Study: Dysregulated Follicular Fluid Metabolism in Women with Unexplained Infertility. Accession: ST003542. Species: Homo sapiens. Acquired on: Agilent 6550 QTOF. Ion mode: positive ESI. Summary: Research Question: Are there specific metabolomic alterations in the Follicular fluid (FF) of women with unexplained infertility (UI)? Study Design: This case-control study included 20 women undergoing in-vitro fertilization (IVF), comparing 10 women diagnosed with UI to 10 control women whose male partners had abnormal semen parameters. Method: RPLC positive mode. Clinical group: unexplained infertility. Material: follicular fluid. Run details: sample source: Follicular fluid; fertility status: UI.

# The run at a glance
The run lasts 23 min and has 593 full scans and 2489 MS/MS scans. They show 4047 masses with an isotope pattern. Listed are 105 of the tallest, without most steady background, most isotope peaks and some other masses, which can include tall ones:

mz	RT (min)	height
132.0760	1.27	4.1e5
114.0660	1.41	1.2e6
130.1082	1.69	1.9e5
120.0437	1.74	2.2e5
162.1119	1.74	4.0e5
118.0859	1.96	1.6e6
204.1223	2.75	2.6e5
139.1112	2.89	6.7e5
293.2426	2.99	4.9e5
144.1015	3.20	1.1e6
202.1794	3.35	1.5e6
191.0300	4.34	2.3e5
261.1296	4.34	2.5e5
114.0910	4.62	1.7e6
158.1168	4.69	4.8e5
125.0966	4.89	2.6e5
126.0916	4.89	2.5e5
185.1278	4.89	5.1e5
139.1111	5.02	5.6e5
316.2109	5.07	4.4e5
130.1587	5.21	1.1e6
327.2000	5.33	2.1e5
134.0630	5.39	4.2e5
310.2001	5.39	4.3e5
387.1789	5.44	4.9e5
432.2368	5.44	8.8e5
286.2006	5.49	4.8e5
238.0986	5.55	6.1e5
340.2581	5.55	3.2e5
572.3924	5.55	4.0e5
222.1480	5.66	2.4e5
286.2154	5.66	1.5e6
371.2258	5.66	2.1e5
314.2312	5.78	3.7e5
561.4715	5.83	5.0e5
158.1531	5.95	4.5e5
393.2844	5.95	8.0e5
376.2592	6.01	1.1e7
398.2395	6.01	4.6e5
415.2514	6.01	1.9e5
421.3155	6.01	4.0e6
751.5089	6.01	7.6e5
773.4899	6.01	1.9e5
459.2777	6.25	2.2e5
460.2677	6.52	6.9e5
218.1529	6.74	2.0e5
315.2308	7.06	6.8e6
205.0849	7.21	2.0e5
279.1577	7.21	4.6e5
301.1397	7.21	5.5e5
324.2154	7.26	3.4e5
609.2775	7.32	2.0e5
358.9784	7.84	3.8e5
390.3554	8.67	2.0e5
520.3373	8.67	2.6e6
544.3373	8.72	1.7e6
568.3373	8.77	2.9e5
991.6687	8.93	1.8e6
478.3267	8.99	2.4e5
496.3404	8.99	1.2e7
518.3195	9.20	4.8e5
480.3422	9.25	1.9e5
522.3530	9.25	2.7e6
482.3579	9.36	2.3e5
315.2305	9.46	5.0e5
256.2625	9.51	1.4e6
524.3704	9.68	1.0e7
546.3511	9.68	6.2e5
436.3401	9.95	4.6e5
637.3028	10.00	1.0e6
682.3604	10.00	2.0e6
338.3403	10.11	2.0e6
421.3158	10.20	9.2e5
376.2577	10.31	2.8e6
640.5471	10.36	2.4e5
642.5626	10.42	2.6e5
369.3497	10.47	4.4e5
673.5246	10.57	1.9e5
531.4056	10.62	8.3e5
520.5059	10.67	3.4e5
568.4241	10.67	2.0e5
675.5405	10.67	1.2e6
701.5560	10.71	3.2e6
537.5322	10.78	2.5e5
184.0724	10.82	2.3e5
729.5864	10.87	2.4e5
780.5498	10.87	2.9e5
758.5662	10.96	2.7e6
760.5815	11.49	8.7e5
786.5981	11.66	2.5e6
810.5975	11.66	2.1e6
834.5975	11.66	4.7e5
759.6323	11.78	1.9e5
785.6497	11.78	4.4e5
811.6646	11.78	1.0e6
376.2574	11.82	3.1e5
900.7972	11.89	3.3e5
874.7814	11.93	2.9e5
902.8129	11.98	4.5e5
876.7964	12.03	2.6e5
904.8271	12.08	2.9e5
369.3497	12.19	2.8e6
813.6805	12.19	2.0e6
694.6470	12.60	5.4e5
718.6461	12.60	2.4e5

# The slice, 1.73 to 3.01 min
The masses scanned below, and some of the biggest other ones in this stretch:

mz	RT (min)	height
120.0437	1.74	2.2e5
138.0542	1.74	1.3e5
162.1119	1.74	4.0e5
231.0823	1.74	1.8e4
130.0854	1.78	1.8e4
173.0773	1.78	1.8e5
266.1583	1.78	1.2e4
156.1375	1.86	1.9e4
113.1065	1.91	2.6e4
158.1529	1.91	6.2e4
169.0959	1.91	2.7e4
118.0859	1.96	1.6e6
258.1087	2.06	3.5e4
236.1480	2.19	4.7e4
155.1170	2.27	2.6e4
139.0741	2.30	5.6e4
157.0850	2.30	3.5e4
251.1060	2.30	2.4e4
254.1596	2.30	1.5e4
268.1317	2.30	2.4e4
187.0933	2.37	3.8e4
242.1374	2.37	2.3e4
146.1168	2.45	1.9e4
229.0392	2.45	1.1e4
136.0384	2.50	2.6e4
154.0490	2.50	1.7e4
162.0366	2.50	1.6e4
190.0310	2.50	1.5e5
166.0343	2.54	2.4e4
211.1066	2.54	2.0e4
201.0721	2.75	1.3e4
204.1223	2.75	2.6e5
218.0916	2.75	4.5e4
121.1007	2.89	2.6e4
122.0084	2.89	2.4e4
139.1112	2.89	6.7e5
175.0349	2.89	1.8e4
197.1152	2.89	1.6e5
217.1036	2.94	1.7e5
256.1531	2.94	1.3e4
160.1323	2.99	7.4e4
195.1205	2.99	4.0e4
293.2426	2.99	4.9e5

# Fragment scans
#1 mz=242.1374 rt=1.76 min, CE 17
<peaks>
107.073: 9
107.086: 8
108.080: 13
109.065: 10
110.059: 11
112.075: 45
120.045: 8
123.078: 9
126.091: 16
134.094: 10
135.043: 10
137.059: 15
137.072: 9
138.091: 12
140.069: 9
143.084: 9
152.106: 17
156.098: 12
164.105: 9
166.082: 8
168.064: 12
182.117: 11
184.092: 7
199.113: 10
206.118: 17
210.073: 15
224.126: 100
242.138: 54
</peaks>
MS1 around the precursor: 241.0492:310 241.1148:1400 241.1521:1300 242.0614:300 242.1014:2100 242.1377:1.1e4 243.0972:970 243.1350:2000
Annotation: C12H20NO4+; most likely C12H19NO4 as [M+H]+. No structure assigned. (p = 0.84).
Assigned peaks:
m/z 107.086 C8H11+
m/z 108.080 C7H10N+
m/z 109.065 C7H9O+
m/z 110.059 C6H8NO+
m/z 112.075 C6H10NO+
m/z 126.091 C7H12NO+
m/z 137.059 C8H9O2+
m/z 138.091 C8H12NO+
m/z 140.069 C7H10NO2+
m/z 143.084 C11H11+
m/z 152.106 C9H14NO+ (loss of C3H6O3)
m/z 168.064 C8H10NO3+ (loss of C4H10O)
m/z 182.117 C10H16NO2+ (loss of C2H4O2)
m/z 224.126 C12H18NO3+ (loss of H2O)
m/z 242.138 C12H20NO4+ precursor

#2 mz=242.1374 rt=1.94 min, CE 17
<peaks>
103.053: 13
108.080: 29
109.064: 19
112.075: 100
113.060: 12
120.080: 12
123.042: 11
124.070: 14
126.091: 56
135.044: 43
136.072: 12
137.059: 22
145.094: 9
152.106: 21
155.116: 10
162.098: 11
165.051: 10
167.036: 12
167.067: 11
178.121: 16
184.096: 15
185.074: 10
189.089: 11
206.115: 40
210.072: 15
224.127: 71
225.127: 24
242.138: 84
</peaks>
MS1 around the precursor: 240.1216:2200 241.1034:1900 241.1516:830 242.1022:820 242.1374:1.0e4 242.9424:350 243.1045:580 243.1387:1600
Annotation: C12H20NO4+; most likely C12H19NO4 as [M+H]+. No structure assigned. (p = 0.84).
Assigned peaks:
m/z 103.053 C8H7+
m/z 108.080 C7H10N+
m/z 109.064 C7H9O+
m/z 112.075 C6H10NO+
m/z 120.080 C8H10N+
m/z 126.091 C7H12NO+
m/z 137.059 C8H9O2+
m/z 152.106 C9H14NO+ (loss of C3H6O3)
m/z 178.121 C11H16NO+ (loss of CH2O2 + H2O)
m/z 184.096 C9H14NO3+ (loss of C3H6O)
m/z 189.089 C12H13O2+ (loss of 2 H2O + NH3)
m/z 224.127 C12H18NO3+ (loss of H2O)
m/z 242.138 C12H20NO4+ precursor

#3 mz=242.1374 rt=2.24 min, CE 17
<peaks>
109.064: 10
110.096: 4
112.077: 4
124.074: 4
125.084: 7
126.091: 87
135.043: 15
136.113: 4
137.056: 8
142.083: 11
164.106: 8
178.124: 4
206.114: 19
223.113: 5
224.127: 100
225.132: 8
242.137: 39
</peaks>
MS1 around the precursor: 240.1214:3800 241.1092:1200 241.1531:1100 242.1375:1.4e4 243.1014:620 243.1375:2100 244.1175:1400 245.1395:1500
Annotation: C12H20NO4+; most likely C12H19NO4 as [M+H]+. No structure assigned. A better scan would help confirm this. (p = 0.85).
Assigned peaks:
m/z 109.064 C7H9O+
m/z 110.096 C7H12N+
m/z 124.074 C7H10NO+
m/z 126.091 C7H12NO+
m/z 164.106 C10H14NO+ (loss of C2H6O3)
m/z 224.127 C12H18NO3+ (loss of H2O)
m/z 242.137 C12H20NO4+ precursor

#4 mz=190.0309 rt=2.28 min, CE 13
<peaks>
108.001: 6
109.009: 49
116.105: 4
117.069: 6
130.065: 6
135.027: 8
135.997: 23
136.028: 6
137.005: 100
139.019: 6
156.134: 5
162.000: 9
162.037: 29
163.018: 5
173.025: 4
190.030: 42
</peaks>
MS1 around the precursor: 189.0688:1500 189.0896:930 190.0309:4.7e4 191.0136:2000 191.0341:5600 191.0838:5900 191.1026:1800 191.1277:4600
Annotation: Ion formula C10H8NOS+; adduct and structure open. (p = 0.99).
Candidates for C10H9NO2S [M+H-H2O]+, with the chance of each:
2-(2-cyanoethylsulfanyl)benzoic acid, N#CCCSc1ccccc1C(=O)O 0.09
2-(1-cyanoethylsulfanyl)benzoic acid, CC(C#N)Sc1ccccc1C(=O)O 0.03
other 0.88
Assigned peaks:
m/z 109.009 C6H5S+ (loss of C4H3NO)
m/z 130.065 C9H8N+ (loss of COS)
m/z 135.997 C7H4OS+•
m/z 137.005 C7H5OS+ (loss of C3H3N)
m/z 162.037 C9H8NS+ (loss of CO)
m/z 190.030 C10H8NOS+ precursor

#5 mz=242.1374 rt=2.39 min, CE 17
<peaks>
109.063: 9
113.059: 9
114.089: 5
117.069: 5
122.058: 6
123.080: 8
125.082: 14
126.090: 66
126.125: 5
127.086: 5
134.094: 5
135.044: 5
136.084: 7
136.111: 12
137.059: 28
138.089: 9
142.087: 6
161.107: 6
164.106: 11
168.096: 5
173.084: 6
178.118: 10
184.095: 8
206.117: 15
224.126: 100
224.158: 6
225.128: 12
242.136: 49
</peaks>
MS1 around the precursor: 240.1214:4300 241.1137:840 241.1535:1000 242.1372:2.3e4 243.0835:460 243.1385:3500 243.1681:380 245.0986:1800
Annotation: C12H20NO4+; most likely C12H19NO4 as [M+H]+. No structure assigned. (p = 0.92).
Assigned peaks:
m/z 109.063 C7H9O+
m/z 113.059 C6H9O2+
m/z 117.069 C9H9+
m/z 122.058 C7H8NO+
m/z 123.080 C8H11O+
m/z 126.090 C7H12NO+
m/z 136.111 C9H14N+
m/z 137.059 C8H9O2+
m/z 164.106 C10H14NO+ (loss of C2H6O3)
m/z 184.095 C9H14NO3+ (loss of C3H6O)
m/z 206.117 C12H16NO2+ (loss of 2 H2O)
m/z 224.126 C12H18NO3+ (loss of H2O)
m/z 242.136 C12H20NO4+ precursor

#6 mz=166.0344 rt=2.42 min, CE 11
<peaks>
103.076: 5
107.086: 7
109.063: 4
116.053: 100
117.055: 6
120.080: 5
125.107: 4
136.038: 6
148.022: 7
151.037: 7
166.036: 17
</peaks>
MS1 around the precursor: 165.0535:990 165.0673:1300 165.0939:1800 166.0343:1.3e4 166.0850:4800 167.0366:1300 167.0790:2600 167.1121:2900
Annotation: Formula candidates: C5H12NOS2+ 0.11.

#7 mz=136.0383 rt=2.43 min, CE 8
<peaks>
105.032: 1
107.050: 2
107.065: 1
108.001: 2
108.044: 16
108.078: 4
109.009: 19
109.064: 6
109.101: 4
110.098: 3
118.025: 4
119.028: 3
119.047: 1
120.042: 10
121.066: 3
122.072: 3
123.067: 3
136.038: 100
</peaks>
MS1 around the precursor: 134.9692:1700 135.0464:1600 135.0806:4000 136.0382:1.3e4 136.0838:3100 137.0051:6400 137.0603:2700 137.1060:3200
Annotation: Ion formula C7H6NO2+; adduct and structure open. A better scan would help confirm this.

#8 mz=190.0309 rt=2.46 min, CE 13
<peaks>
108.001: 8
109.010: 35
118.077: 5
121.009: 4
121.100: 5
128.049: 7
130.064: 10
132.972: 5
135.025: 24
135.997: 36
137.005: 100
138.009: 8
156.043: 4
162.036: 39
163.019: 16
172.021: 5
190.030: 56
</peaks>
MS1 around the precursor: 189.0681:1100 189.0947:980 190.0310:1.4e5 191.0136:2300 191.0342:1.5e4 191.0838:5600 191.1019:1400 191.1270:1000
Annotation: Ion formula C10H8NOS+; adduct and structure open. (p = 0.99).
Candidates for C10H9NO2S [M+H-H2O]+, with the chance of each:
2-(2-cyanoethylsulfanyl)benzoic acid, N#CCCSc1ccccc1C(=O)O 0.09
2-(1-cyanoethylsulfanyl)benzoic acid, CC(C#N)Sc1ccccc1C(=O)O 0.03
other 0.88
Assigned peaks:
m/z 109.010 C6H5S+ (loss of C4H3NO)
m/z 121.009 C7H5S+ (loss of C3H3NO)
m/z 128.049 C9H6N+ (loss of CH2OS)
m/z 130.064 C9H8N+ (loss of COS)
m/z 135.025 C8H7S+ (loss of C2HNO)
m/z 135.997 C7H4OS+•
m/z 137.005 C7H5OS+ (loss of C3H3N)
m/z 156.043 C10H6NO+ (loss of H2S)
m/z 162.036 C9H8NS+ (loss of CO)
m/z 172.021 C10H6NS+ (loss of H2O)
m/z 190.030 C10H8NOS+ precursor

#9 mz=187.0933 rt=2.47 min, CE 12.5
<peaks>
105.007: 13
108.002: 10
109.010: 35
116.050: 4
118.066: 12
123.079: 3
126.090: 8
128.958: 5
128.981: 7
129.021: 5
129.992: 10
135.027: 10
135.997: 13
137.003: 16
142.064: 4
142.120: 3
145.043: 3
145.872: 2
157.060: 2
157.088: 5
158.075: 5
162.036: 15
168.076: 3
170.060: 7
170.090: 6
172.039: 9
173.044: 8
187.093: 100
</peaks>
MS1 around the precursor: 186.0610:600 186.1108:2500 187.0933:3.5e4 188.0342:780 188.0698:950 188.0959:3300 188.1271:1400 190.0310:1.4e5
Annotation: Fragments with one fitting formula: 157.060 C6H9N2O3+.

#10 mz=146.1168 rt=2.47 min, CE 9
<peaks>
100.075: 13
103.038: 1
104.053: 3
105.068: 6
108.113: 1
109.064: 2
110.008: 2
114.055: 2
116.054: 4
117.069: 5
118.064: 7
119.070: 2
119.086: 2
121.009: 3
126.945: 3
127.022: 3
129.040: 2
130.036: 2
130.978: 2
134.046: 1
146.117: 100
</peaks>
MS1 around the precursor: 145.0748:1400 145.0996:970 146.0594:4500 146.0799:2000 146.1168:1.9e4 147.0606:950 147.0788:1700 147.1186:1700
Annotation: Best ion formula, uncertain: C7H16NO2+.

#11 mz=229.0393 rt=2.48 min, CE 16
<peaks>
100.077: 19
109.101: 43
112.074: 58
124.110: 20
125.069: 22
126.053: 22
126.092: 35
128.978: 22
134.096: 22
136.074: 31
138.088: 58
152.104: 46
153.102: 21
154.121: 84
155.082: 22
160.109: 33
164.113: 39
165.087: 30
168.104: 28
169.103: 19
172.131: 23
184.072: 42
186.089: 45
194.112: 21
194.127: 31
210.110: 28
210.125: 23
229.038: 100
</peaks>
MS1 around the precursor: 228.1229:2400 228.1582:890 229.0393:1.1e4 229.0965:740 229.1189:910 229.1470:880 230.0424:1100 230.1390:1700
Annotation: Unassigned.

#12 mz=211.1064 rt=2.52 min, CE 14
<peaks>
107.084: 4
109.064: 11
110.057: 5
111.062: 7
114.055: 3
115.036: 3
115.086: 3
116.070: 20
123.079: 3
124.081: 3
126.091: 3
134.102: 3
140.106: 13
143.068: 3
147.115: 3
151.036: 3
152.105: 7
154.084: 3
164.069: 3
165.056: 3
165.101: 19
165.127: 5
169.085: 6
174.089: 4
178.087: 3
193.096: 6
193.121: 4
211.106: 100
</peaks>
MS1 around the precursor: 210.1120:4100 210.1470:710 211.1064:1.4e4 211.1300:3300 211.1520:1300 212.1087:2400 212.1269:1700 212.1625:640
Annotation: Best ion formula, uncertain: C10H15N2O3+. (p = 0.84).
Assigned peaks:
m/z 109.064 C7H9O+
m/z 114.055 C5H8NO2+ (loss of C5H7NO)
m/z 115.086 C5H11N2O+ (loss of C5H4O2)
m/z 116.070 C5H10NO2+ (loss of C5H5NO)
m/z 126.091 C7H12NO+ (loss of C3H3NO2)
m/z 140.106 C8H14NO+ (loss of C2HNO2)
m/z 152.105 C9H14NO+ (loss of CHNO2)
m/z 164.069 C9H10NO2+ (loss of CH5NO)
m/z 165.101 C9H13N2O+ (loss of CH2O2)
m/z 169.085 C9H13O3+ (loss of CH2N2)
m/z 193.096 C10H13N2O2+ (loss of H2O)
m/z 211.106 C10H15N2O3+ precursor

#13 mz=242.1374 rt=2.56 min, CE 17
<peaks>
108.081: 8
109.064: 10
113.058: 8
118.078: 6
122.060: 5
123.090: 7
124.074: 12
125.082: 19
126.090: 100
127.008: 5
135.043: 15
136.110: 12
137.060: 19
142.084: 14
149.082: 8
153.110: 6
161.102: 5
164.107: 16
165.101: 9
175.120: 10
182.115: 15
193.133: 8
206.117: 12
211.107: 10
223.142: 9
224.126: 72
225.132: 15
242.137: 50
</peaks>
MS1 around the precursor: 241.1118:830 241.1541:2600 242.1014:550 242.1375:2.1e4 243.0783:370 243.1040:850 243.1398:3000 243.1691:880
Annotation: Best ion formula, uncertain: C12H20NO4+. (p = 0.81).
Assigned peaks:
m/z 108.081 C7H10N+
m/z 109.064 C7H9O+
m/z 122.060 C7H8NO+
m/z 124.074 C7H10NO+
m/z 126.090 C7H12NO+
m/z 137.060 C8H9O2+
m/z 164.107 C10H14NO+ (loss of C2H6O3)
m/z 206.117 C12H16NO2+ (loss of 2 H2O)
m/z 224.126 C12H18NO3+ (loss of H2O)
m/z 242.137 C12H20NO4+ precursor

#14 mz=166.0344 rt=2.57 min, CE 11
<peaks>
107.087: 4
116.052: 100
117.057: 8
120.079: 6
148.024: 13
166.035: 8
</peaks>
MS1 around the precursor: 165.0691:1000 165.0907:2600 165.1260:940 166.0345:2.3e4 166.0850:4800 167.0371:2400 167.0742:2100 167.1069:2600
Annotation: Mass differences fit H2O to 148.024. Formula candidates: C5H12NOS2+ 0.24.

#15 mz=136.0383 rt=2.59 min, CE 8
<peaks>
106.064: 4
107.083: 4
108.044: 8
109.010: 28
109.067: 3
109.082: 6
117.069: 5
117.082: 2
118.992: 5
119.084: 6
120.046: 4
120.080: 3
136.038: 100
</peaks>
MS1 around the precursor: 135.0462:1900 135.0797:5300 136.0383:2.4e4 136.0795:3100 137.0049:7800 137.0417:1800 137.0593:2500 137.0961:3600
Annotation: Ion formula C7H6NO2+; adduct and structure open. A better scan would help confirm this.

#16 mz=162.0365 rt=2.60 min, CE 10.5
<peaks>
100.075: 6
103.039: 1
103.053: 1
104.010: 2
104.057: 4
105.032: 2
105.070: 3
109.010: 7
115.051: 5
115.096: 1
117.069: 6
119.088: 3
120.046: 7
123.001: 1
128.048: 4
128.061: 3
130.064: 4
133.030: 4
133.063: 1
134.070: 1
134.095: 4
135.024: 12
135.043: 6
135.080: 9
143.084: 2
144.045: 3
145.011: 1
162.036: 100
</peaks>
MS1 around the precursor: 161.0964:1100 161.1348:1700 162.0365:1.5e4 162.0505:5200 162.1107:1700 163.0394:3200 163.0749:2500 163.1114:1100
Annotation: This mass peaks at the same time as that of scan 4, whose fragments include this mass, so it may be a piece broken off in the ion source. Without that clue: Best ion formula, uncertain: C9H8NS+.

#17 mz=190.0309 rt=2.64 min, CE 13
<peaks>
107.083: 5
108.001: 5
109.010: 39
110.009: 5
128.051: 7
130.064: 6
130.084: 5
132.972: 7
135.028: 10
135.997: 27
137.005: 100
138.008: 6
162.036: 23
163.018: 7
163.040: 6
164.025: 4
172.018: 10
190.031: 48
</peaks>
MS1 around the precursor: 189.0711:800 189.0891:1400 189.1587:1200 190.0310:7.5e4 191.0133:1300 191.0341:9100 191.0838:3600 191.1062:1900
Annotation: Best ion formula, uncertain: C10H8NOS+. The call may need more than this one scan. (p = 0.83).
Assigned peaks:
m/z 109.010 C6H5S+ (loss of C4H3NO)
m/z 130.064 C9H8N+ (loss of COS)
m/z 135.997 C7H4OS+•
m/z 137.005 C7H5OS+ (loss of C3H3N)
m/z 162.036 C9H8NS+ (loss of CO)
m/z 190.031 C10H8NOS+ precursor

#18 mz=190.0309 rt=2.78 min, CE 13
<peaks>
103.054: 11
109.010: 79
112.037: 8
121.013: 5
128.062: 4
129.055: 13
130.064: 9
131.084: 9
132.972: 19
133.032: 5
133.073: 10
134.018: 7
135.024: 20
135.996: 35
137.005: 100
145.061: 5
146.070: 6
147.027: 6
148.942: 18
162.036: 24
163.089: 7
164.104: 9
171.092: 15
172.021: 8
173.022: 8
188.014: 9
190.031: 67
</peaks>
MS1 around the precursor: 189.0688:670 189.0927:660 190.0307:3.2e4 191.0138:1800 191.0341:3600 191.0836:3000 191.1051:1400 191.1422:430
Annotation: Best ion formula, uncertain: C10H8NOS+. (p = 0.60).
Assigned peaks:
m/z 103.054 C8H7+ (loss of C2HNOS)
m/z 109.010 C6H5S+ (loss of C4H3NO)
m/z 130.064 C9H8N+ (loss of COS)
m/z 135.996 C7H4OS+•
m/z 137.005 C7H5OS+ (loss of C3H3N)
m/z 162.036 C9H8NS+ (loss of CO)
m/z 172.021 C10H6NS+ (loss of H2O)
m/z 190.031 C10H8NOS+ precursor

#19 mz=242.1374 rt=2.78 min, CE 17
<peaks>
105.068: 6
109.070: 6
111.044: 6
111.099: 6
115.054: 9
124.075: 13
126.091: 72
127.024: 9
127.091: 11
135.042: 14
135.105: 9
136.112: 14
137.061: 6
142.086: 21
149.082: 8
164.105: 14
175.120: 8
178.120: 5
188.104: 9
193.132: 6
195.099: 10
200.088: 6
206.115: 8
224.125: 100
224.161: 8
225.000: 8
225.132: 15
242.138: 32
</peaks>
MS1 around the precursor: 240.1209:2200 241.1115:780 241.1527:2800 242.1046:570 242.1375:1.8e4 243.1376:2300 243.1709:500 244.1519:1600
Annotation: Fragments with one fitting formula: 136.112 C9H14N+, 126.091 C7H12NO+, 124.075 C7H10NO+, 111.044 C6H7O2+.

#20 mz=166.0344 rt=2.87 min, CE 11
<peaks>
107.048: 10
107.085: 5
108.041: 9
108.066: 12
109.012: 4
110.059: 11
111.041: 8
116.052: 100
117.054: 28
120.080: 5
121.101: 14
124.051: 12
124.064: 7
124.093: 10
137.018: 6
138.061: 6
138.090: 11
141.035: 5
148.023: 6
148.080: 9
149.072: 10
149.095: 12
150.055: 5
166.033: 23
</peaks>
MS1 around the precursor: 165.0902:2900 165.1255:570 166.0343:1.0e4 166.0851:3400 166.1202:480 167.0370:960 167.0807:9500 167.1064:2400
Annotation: Unassigned.

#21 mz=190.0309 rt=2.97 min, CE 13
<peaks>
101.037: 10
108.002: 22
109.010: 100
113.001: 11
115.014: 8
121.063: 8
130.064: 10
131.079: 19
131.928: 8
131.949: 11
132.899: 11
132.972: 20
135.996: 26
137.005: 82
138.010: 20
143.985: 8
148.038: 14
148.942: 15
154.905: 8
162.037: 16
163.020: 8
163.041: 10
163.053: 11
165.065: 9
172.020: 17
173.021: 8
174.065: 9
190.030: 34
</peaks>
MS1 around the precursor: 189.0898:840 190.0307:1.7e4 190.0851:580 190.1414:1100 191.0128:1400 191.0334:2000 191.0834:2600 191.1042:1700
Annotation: Best ion formula, uncertain: C10H8NOS+. (p = 0.63).
Candidates for C10H7NOS [M+H]+, with the chance of each:
2-prop-2-ynyl-1,2-benzothiazol-3-one, C#CCn1sc2ccccc2c1=O 0.09
8H-pyrano[3,2-f][1,3]benzothiazole, C1=COc2cc3scnc3cc2C1 0.03
other 0.88
Assigned peaks:
m/z 101.037 C8H5+ (loss of C2H3NOS)
m/z 108.002 C6H4S+•
m/z 109.010 C6H5S+ (loss of C4H3NO)
m/z 130.064 C9H8N+ (loss of COS)
m/z 135.996 C7H4OS+•
m/z 137.005 C7H5OS+ (loss of C3H3N)
m/z 162.037 C9H8NS+ (loss of CO)
m/z 163.020 C9H7OS+ (loss of HCN)
m/z 172.020 C10H6NS+ (loss of H2O)
m/z 190.030 C10H8NOS+ precursor

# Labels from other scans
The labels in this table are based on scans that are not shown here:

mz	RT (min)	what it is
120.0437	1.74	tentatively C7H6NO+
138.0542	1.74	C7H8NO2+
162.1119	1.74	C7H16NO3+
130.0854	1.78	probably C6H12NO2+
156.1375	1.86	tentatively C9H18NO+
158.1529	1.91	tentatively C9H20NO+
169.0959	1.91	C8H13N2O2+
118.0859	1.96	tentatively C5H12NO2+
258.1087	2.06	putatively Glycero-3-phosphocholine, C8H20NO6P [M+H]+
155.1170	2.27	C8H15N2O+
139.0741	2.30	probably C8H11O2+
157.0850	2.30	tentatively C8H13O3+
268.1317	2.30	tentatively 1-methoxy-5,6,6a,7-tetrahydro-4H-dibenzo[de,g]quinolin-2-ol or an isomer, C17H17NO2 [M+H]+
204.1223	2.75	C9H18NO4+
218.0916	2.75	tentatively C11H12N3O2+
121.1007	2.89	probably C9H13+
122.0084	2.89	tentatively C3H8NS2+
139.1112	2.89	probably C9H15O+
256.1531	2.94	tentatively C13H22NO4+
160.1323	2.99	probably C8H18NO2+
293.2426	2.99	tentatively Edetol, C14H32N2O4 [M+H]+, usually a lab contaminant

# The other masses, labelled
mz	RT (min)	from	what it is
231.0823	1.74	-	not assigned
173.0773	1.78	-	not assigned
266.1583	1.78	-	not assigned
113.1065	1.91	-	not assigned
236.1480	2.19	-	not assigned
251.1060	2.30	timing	probably [M+H-NH3]+ of the molecule that gives 268.1317 (C17H17NO2)
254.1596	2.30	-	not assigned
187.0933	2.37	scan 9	not assigned
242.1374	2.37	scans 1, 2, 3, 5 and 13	probably C12H19NO4 [M+H]+
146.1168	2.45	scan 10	tentatively C7H16NO2+
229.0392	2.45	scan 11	not assigned
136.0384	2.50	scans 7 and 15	probably C7H6NO2+
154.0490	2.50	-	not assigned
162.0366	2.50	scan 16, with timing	C9H8NS+, probably an in-source fragment of the molecule that gives 190.0310 (C10H8NOS+)
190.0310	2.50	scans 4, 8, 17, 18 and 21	C10H8NOS+
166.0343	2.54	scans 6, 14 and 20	not assigned
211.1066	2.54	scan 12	tentatively C10H15N2O3+
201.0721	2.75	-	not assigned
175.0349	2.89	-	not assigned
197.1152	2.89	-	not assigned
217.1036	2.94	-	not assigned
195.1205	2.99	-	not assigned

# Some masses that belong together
- At 2.30 min, 2 masses probably come from one molecule, tentatively 1-methoxy-5,6,6a,7-tetrahydro-4H-dibenzo[de,g]quinolin-2-ol or an isomer (C17H17NO2): 268.1317 [M+H]+ and 251.1060 [M+H-NH3]+.